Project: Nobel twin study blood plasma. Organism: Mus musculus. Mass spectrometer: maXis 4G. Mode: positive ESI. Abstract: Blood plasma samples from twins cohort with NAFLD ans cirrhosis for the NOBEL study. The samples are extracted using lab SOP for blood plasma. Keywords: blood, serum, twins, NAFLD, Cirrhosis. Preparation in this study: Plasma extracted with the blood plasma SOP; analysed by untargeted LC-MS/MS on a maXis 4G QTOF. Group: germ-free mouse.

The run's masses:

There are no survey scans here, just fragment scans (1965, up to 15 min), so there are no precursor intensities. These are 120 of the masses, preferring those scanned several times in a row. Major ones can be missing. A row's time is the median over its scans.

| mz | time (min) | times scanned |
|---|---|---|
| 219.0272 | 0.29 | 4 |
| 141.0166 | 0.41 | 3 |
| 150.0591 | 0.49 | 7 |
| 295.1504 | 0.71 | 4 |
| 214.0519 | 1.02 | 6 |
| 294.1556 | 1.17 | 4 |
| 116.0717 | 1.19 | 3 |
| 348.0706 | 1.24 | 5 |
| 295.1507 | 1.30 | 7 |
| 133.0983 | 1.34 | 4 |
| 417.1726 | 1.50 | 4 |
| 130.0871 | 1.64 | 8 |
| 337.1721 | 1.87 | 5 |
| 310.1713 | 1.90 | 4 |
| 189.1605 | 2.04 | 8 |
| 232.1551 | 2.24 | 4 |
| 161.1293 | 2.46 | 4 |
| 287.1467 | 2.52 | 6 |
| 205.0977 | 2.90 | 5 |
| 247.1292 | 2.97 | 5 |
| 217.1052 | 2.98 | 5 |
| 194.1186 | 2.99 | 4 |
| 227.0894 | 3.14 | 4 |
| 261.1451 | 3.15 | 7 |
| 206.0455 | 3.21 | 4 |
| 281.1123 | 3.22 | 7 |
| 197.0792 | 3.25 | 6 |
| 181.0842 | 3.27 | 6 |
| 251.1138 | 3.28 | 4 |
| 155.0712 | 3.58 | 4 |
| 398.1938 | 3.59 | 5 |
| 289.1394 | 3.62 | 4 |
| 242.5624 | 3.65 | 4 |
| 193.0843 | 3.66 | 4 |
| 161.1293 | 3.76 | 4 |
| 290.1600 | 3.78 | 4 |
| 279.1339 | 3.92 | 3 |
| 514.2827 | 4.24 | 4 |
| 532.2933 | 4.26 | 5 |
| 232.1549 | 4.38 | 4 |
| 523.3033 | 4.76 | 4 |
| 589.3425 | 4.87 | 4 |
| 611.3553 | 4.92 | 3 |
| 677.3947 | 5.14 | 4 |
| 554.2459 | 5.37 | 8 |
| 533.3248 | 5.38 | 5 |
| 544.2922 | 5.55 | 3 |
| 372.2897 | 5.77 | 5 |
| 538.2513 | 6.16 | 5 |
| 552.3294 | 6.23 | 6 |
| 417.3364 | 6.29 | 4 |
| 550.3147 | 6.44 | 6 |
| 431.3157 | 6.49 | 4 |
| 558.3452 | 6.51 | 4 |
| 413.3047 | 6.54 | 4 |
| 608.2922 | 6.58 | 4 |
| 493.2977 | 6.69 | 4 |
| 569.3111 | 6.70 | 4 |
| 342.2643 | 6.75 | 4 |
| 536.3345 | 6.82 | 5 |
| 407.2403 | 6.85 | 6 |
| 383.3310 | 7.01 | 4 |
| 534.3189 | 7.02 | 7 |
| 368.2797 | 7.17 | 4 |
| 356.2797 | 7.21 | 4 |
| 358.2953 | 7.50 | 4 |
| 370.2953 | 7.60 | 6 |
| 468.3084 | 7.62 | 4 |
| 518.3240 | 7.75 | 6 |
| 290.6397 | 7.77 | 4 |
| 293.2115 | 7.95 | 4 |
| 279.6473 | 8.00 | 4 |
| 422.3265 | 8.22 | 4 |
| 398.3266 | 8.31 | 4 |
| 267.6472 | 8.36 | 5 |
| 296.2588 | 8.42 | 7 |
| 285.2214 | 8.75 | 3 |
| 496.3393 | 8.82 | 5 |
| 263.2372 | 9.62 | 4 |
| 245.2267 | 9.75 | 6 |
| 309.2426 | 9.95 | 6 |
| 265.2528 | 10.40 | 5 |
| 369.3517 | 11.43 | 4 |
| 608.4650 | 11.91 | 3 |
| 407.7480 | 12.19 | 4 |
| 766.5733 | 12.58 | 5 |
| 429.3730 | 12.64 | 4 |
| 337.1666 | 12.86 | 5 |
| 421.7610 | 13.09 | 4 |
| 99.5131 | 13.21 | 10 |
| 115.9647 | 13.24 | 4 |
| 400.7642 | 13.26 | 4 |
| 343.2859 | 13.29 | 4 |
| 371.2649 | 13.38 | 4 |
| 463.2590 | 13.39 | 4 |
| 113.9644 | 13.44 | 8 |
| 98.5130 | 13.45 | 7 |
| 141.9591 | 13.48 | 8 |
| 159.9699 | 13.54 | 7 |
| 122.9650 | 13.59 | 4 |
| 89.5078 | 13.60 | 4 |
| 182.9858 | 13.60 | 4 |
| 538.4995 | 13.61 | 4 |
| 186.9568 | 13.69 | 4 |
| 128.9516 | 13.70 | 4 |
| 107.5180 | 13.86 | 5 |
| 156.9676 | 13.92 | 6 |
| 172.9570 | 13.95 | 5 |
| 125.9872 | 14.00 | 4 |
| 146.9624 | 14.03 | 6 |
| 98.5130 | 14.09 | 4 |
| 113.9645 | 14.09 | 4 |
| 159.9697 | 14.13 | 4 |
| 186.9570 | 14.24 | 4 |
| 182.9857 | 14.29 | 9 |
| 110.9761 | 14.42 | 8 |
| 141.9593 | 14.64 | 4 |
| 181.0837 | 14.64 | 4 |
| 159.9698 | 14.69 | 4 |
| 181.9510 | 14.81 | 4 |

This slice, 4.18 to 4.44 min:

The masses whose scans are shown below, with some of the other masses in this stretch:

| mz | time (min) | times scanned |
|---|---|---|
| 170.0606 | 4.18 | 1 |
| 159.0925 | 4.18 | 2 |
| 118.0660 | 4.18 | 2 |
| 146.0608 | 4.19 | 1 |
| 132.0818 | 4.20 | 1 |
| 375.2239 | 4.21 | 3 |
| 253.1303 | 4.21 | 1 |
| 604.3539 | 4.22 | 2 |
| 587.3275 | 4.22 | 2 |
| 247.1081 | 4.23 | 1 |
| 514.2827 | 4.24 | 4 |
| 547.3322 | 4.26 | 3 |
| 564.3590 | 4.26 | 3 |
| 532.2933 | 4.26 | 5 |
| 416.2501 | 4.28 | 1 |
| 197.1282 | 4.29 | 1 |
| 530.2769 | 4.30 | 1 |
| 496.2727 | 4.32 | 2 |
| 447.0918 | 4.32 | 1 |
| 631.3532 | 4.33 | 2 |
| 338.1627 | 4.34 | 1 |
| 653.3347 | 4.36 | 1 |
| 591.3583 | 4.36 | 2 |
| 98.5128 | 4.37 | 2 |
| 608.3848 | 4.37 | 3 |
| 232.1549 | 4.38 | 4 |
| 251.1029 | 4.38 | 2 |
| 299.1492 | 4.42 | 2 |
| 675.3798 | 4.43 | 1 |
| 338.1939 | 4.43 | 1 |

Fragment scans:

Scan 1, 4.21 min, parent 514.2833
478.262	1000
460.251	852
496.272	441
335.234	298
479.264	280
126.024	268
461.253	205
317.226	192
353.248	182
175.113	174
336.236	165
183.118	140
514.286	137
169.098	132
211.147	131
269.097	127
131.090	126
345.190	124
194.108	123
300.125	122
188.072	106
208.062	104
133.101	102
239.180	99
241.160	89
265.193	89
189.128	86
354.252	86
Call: C26H44NO7S+; most likely C26H43NO7S as [M+H]+. No structure assigned.

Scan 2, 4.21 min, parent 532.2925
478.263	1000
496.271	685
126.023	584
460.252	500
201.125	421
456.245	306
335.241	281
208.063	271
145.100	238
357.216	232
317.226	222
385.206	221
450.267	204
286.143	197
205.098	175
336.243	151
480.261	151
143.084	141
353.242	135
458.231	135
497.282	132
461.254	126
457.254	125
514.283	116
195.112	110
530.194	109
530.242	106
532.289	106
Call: Composition C26H46NO8S+; not identified further. Confidence 0.96. Likely class: Steroids and steroid derivatives. This scan alone may not settle the call.
Ranked candidates for C26H45NO8S [M+H]+: CC(CCC(=O)NCCS(=O)(=O)O)C1CCC2(O)C3C(O)CC4CC(O)CC(O)C4(C)C3CCC12C (0.20); CCC12CCC(O)CC1C(O)C(O)C1C3CCC(C(C)CCC(=O)NCCS(=O)(=O)O)C3C(O)CC12 (0.16); CC(CCC(=O)NCCS(=O)(=O)O)C1CCC2C3C(O)CC4C(O)C(O)CCC4(C)C3CC(O)C12C (0.11); something else (0.53)
Assigned peaks: 497.282 = C26H43NO6S+•; 460.252 = C26H38NO4S+; 456.245 = C23H38NO6S+ (loss of C3H8O2); 385.206 = C20H33O5S+; 357.216 = C18H31NO6+•; 335.241 = C21H35OS+; 286.143 = C14H22O6+•; 126.023 = C2H8NO3S+

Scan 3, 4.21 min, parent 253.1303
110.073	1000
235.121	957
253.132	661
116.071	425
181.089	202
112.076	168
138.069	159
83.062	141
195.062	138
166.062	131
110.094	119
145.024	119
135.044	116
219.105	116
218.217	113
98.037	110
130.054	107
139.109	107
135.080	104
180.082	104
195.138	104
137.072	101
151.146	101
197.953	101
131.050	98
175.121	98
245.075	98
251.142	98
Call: Tentatively Histidylproline, NC(Cc1c[nH]cn1)C(=O)N1CCCC1C(=O)O or a related isomer (C11H16N4O3, [M+H]+). Confidence 0.51.
Assigned peaks: 253.132 = C11H17N4O3+ precursor; 235.121 = C11H15N4O2+ (loss of H2O); 195.138 = C10H17N3O+•; 166.062 = C7H8N3O2+ (loss of C4H9NO); 137.072 = C7H9N2O+; 135.080 = C7H9N3+•; 135.044 = C8H7O2+; 131.050 = C9H7O+; 130.054 = C8H6N2+•; 116.071 = C5H10NO2+; 110.073 = C5H8N3+

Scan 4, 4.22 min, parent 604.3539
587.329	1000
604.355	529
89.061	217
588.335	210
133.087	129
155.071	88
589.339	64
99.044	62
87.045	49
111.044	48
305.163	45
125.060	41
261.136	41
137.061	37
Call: C26H54NO14+; most likely C26H50O14 as [M+NH4]+. No structure assigned. Confidence 0.93.
Assigned peaks: 604.355 = C26H54NO14+ precursor; 587.329 = C26H51O14+ (loss of NH3); 261.136 = C12H21O6+; 155.071 = C8H11O3+; 133.087 = C6H13O3+; 125.060 = C7H9O2+; 111.044 = C6H7O2+; 99.044 = C5H7O2+; 87.045 = C4H7O2+

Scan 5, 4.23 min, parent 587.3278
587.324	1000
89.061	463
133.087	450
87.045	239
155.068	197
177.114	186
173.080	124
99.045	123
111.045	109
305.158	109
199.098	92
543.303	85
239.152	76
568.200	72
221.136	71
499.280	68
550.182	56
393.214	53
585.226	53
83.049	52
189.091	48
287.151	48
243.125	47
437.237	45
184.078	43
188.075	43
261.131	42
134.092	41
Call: Appears at about the same time as scan 4, and the two masses fit one molecule, C26H50O14, as [M+NH4]+ there and [M+H]+ here. Going by this scan only: Fragments with one fitting formula: 133.087 C6H13O3+, 111.045 C6H7O2+, 89.061 C4H9O2+, 87.045 C4H7O2+.

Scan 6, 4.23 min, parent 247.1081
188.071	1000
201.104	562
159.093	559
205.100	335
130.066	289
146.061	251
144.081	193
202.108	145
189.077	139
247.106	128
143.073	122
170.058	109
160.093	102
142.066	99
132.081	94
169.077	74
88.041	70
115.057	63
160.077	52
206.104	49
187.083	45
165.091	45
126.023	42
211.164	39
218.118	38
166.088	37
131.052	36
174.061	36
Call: Tentatively N-Acetyltryptophan, CC(=O)NC(Cc1c[nH]c2ccccc12)C(=O)O (C13H14N2O3, [M+H]+). Confidence 0.69. Likely class: Carboxylic acids and derivatives.
Ranked candidates for C13H14N2O3 [M+H]+: N-Acetyltryptophan, CC(=O)NC(Cc1c[nH]c2ccccc12)C(=O)O (0.69); something else (0.31)
Assigned peaks: 188.071 = C11H10NO2+ (loss of C2H5NO); 169.077 = C11H9N2+ (loss of C2H6O3); 165.091 = C10H13O2+ (loss of C3H2N2O); 160.077 = C10H10NO+ (loss of C3H5NO2); 159.093 = C10H11N2+ (loss of C3H4O3); 146.061 = C9H8NO+; 144.081 = C10H10N+; 143.073 = C10H9N+•; 142.066 = C10H8N+; 132.081 = C9H10N+; 130.066 = C9H8N+

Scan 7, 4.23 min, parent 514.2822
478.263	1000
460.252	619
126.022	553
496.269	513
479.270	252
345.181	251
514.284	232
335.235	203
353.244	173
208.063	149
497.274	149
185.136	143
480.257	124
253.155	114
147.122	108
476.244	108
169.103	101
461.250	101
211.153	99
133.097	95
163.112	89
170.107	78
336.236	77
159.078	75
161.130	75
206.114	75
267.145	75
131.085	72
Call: C26H44NO7S+; most likely C26H43NO7S as [M+H]+. No structure assigned. Confidence 0.78. Likely class: Steroids and steroid derivatives.
Ranked candidates for C26H43NO7S [M+H]+: 7-oxo-taurodeoxycholate, CC(CCC(=O)NCCS(=O)(=O)O)C1CCC2C3C(=O)CC4CC(O)CCC4(C)C3CC(O)C12C (0.39); CC(CCC(=O)NCCS(=O)(=O)O)C1CCC2C3C(O)CC4CC(O)CCC4(C)C3CC(=O)C12C (0.06); CC(CCC(=O)NCCS(=O)(=O)O)C1CCC2C3C(O)CC4CC(=O)CCC4(C)C3CC(O)C12C (0.04); something else (0.51)
Assigned peaks: 514.284 = C26H44NO7S+ precursor; 480.257 = C26H40O6S+•; 479.270 = C26H41NO5S+•; 478.263 = C26H40NO5S+ (loss of 2 H2O); 345.181 = C16H27NO7+•; 267.145 = C11H23O7+; 211.153 = C13H23S+; 185.136 = C11H21S+; 169.103 = C13H13+; 163.112 = C11H15O+; 147.122 = C8H19S+; 126.022 = C2H8NO3S+

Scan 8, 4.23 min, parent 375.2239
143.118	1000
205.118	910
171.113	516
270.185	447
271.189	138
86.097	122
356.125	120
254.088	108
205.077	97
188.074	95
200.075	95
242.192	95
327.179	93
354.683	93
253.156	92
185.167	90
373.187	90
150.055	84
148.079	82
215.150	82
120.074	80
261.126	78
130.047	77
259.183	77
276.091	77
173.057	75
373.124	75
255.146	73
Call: Ion formula probably C16H31N4O6+. Confidence 0.80.
Assigned peaks: 261.126 = C14H17N2O3+; 255.146 = C11H19N4O3+; 253.156 = C13H21N2O3+; 215.150 = C9H19N4O2+; 205.118 = C8H17N2O4+; 205.077 = C14H9N2+; 185.167 = C10H21N2O+; 173.057 = C6H9N2O4+; 171.113 = C8H15N2O2+; 150.055 = C8H8NO2+; 143.118 = C7H15N2O+; 86.097 = C5H12N+

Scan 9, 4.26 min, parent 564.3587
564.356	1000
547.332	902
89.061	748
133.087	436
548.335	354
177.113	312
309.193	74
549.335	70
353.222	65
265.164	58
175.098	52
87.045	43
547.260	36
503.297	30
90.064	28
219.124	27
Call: [M+NH4]+ of C24H50O13. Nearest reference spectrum dodecaethylene glycol, OCCOCCOCCOCCOCCOCCOCCOCCOCCOCCOCCOCCO; the fit is partial, so an isomer is as likely. Compound class: Organooxygen compounds.
Assigned peaks: 564.356 = C24H54NO13+ precursor; 547.332 = C24H51O13+ (loss of NH3); 309.193 = C14H29O7+; 177.113 = C8H17O4+; 175.098 = C8H15O4+; 133.087 = C6H13O3+; 89.061 = C4H9O2+; 87.045 = C4H7O2+

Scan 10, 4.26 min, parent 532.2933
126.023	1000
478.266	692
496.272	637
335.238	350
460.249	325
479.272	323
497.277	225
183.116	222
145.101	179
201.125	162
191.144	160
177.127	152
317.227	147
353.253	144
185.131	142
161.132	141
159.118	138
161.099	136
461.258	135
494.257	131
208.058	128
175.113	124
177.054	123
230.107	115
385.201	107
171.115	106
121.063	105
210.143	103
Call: Composition C26H46NO8S+; not identified further. Confidence 0.99. Likely class: Steroids and steroid derivatives.
Ranked candidates for C26H45NO8S [M+H]+: CC(CCC(=O)NCCS(=O)(=O)O)C1CCC2(O)C3C(O)CC4CC(O)CC(O)C4(C)C3CCC12C (0.19); CC(CCC(=O)NCCS(=O)(=O)O)C1CCC2C3C(O)CC4C(O)C(O)CCC4(C)C3CC(O)C12C (0.18); CCC12CCC(O)CC1C(O)C(O)C1C3CCC(C(C)CCC(=O)NCCS(=O)(=O)O)C3C(O)CC12 (0.12); something else (0.51)
Assigned peaks: 478.266 = C26H40NO5S+ (loss of 3 H2O); 461.258 = C23H41O7S+ (loss of C3H5NO); 460.249 = C23H40O7S+•; 353.253 = C21H37O2S+; 335.238 = C24H31O+; 317.227 = C24H29+; 191.144 = C13H19O+; 175.113 = C12H15O+; 161.099 = C8H17OS+; 159.118 = C12H15+; 126.023 = C2H8NO3S+

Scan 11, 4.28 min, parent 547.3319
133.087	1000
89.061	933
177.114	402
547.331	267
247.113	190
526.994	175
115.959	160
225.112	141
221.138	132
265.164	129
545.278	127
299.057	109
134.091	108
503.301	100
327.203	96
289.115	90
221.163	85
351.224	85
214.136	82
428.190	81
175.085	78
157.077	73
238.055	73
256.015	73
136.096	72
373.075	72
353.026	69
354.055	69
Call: Comes out with scan 9, and together they fit one molecule, C24H50O13, as [M+NH4]+ there and [M+H]+ here. Likely dodecaethylene glycol, OCCOCCOCCOCCOCCOCCOCCOCCOCCOCCOCCOCCO (C24H50O13, [M+H]+). Confidence 0.82. Likely class: Organooxygen compounds.
Ranked candidates for C24H50O13 [M+H]+: dodecaethylene glycol, OCCOCCOCCOCCOCCOCCOCCOCCOCCOCCOCCOCCO (0.82); something else (0.18)
Assigned peaks: 547.331 = C24H51O13+ precursor; 327.203 = C14H31O8+; 289.115 = C9H21O10+; 247.113 = C18H15O+; 225.112 = C12H17O4+; 221.138 = C10H21O5+; 177.114 = C8H17O4+; 133.087 = C6H13O3+

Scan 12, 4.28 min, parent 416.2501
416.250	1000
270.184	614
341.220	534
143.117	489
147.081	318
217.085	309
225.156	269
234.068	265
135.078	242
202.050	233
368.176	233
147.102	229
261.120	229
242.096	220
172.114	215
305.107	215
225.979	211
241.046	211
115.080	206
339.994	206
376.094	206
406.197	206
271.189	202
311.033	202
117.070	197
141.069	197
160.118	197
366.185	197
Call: Ion formula probably C18H34N5O6+. Another ion of the same compound would help confirm this. Confidence 0.77.
Assigned peaks: 416.250 = C18H34N5O6+ precursor; 341.220 = C16H29N4O4+ (loss of C2H5NO2); 261.120 = C9H17N4O5+; 242.096 = C15H14O3+•; 225.156 = C7H21N4O4+; 217.085 = C11H11N3O2+•; 202.050 = C9H6N4O2+•; 147.102 = C7H15O3+; 147.081 = C10H11O+; 117.070 = C9H9+

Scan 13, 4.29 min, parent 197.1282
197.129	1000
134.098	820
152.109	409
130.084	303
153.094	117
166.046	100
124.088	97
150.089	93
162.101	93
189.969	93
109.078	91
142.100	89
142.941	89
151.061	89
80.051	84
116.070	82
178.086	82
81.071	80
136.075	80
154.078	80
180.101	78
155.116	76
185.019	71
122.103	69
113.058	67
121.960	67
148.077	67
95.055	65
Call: Ion formula probably C10H17N2O2+.

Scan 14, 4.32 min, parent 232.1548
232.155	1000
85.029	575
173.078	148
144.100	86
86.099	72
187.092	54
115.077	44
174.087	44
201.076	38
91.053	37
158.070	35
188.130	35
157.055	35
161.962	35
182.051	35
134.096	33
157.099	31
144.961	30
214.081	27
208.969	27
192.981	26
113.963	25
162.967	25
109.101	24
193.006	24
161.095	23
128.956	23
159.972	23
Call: Composition C11H22NO4+; not identified further. Confidence 0.99.
Assigned peaks: 232.155 = C11H22NO4+ precursor; 188.130 = C9H18NO3+ (loss of C2H4O); 109.101 = C8H13+; 85.029 = C4H5O2+

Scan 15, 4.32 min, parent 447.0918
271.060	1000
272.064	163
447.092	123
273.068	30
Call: C21H19O11+; most likely C21H18O11 as [M+H]+. No structure assigned. Confidence 0.99. Likely class: Isoflavonoids.
Ranked candidates for C21H18O11 [M+H]+: O=C(O)C1OC(Oc2cc(O)c3c(=O)c(-c4ccc(O)cc4)coc3c2)C(O)C(O)C1O (0.16); something else (0.84)
Assigned peaks: 447.092 = C21H19O11+ precursor; 271.060 = C15H11O5+

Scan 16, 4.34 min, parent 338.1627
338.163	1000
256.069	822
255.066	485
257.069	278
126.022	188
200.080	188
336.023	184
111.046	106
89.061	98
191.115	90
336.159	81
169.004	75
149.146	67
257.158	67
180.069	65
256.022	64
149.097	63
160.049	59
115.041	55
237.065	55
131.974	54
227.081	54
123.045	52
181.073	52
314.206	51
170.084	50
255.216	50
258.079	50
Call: Fragments with one fitting formula: 149.097 C10H13O+, 123.045 C7H7O2+.

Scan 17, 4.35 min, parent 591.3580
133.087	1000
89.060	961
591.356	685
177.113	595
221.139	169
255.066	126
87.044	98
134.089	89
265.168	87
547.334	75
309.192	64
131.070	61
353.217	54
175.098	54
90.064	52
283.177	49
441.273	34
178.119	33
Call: Tentative: HO-PEG13-OH (C26H54O14, [M+H]+), OCCOCCOCCOCCOCCOCCOCCOCCOCCOCCOCCOCCOCCO, or a close isomer.
Assigned peaks: 591.356 = C26H55O14+ precursor; 221.139 = C10H21O5+; 177.113 = C8H17O4+; 175.098 = C8H15O4+; 133.087 = C6H13O3+; 131.070 = C6H11O3+; 89.060 = C4H9O2+; 87.044 = C4H7O2+

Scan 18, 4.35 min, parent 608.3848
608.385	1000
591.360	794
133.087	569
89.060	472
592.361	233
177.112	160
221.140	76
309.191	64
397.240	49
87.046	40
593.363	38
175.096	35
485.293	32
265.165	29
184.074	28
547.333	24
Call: Comes out with scan 17, and together they fit one molecule, C26H54O14, as [M+H]+ there and [M+NH4]+ here. Likely HO-PEG13-OH, OCCOCCOCCOCCOCCOCCOCCOCCOCCOCCOCCOCCOCCO (C26H54O14, [M+NH4]+). Confidence 0.73. Likely class: Organooxygen compounds.
Ranked candidates for C26H54O14 [M+NH4]+: HO-PEG13-OH, OCCOCCOCCOCCOCCOCCOCCOCCOCCOCCOCCOCCOCCO (0.73); something else (0.27)
Assigned peaks: 608.385 = C26H58NO14+ precursor; 591.360 = C26H55O14+ (loss of NH3); 309.191 = C14H29O7+; 221.140 = C10H21O5+; 133.087 = C6H13O3+; 89.060 = C4H9O2+

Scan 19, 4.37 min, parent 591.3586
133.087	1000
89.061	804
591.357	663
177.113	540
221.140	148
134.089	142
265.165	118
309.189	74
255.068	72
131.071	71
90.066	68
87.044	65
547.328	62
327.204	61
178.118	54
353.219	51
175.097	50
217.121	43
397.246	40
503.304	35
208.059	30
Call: Comes out with scan 18, and the two masses fit one molecule, C26H54O14, as [M+NH4]+ there and [M+H]+ here. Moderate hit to HO-PEG13-OH, OCCOCCOCCOCCOCCOCCOCCOCCOCCOCCOCCOCCOCCO; C26H54O14 as [M+H]+. The formula is firmer than the structure.
Assigned peaks: 591.357 = C26H55O14+ precursor; 265.165 = C12H25O6+; 221.140 = C10H21O5+; 177.113 = C8H17O4+; 175.097 = C8H15O4+; 133.087 = C6H13O3+; 131.071 = C6H11O3+; 89.061 = C4H9O2+; 87.044 = C4H7O2+

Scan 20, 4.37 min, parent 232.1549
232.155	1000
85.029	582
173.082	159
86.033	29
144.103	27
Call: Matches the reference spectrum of CAR 4:0: C11H21NO4, ion [M+H]+. (acylcarnitine).
Assigned peaks: 232.155 = C11H22NO4+ precursor; 173.082 = C8H13O4+ (loss of C3H9N); 144.103 = C7H14NO2+ (loss of C4H8O2); 85.029 = C4H5O2+

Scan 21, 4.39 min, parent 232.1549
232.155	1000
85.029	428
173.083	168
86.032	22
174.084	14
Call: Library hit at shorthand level: CAR 4:0 | C11H21NO4 | [M+H]+. Branching and the place of the chain on the backbone are not determined.
Assigned peaks: 232.155 = C11H22NO4+ precursor; 173.083 = C8H13O4+ (loss of C3H9N); 85.029 = C4H5O2+

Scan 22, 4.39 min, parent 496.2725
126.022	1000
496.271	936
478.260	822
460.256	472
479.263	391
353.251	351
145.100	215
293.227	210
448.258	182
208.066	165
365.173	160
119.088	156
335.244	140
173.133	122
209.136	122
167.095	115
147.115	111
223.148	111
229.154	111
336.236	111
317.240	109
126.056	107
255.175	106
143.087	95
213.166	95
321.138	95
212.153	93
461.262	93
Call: Fragments with one fitting formula: 173.133 C13H17+, 143.087 C11H11+, 126.056 C6H8NO2+.

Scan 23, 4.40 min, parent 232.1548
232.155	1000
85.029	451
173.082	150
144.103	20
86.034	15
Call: [M+H]+ of CAR 4:0, C11H21NO4; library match, given at the level the spectrum supports.
Assigned peaks: 232.155 = C11H22NO4+ precursor; 173.082 = C8H13O4+ (loss of C3H9N); 144.103 = C7H14NO2+ (loss of C4H8O2); 85.029 = C4H5O2+

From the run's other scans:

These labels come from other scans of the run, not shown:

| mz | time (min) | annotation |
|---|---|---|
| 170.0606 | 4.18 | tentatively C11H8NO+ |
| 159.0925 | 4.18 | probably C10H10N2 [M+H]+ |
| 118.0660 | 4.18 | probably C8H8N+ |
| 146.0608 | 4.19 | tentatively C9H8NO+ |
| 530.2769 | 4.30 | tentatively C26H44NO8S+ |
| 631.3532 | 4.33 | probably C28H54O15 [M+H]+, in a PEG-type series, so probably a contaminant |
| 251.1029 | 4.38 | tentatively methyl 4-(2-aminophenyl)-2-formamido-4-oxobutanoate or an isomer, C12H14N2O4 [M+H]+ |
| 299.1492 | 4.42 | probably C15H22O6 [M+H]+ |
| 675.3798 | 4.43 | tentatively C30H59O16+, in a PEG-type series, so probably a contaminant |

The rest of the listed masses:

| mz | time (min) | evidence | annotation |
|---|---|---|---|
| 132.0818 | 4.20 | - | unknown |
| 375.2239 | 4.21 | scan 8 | tentatively C16H31N4O6+ |
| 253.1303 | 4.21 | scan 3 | tentatively Histidylproline or an isomer, C11H16N4O3 [M+H]+ |
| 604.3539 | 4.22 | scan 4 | probably C26H50O14 [M+NH4]+ |
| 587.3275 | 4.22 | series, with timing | probably [M+H]+ of the molecule that gives 604.3539 (C26H50O14) |
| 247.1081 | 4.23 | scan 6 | tentatively N-Acetyltryptophan, C13H14N2O3 [M+H]+ |
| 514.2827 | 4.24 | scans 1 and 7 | probably C26H43NO7S [M+H]+ |
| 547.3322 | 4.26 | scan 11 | likely dodecaethylene glycol, C24H50O13 [M+H]+, usually a lab contaminant |
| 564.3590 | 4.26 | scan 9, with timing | probably [M+NH4]+ of the molecule that gives 547.3322 (likely dodecaethylene glycol), usually a lab contaminant |
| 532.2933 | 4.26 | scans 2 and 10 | probably C26H46NO8S+ |
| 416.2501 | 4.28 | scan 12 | tentatively C18H34N5O6+ |
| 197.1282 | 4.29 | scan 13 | tentatively C10H17N2O2+ |
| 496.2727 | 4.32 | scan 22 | unknown |
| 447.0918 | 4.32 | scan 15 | probably C21H18O11 [M+H]+ |
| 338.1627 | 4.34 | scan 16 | unknown |
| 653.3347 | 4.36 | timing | probably [M+Na]+ of the molecule that gives 631.3532 (C28H54O15), in a PEG-type series, so probably a contaminant |
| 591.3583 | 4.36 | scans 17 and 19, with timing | probably [M+H]+ of the molecule that gives 608.3848 (likely HO-PEG13-OH), usually a lab contaminant |
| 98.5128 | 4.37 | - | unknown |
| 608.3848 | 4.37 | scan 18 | likely HO-PEG13-OH, C26H54O14 [M+NH4]+, usually a lab contaminant |
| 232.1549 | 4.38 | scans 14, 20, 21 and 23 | putatively CAR 4:0, C11H21NO4 [M+H]+ |
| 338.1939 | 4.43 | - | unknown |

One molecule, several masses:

- At 4.22 min, 2 masses probably come from one molecule, C26H50O14: 604.3539 [M+NH4]+ and 587.3275 [M+H]+.
- At 4.26 min, 2 masses probably come from one molecule, likely dodecaethylene glycol (C24H50O13), usually a lab contaminant: 547.3322 [M+H]+ and 564.3590 [M+NH4]+.
- At 4.33 min, 2 masses probably come from one molecule, C28H54O15, in a PEG-type series, so probably a contaminant: 631.3532 [M+H]+ and 653.3347 [M+Na]+.
- At 4.37 min, 2 masses probably come from one molecule, likely HO-PEG13-OH (C26H54O14), usually a lab contaminant: 608.3848 [M+NH4]+ and 591.3583 [M+H]+.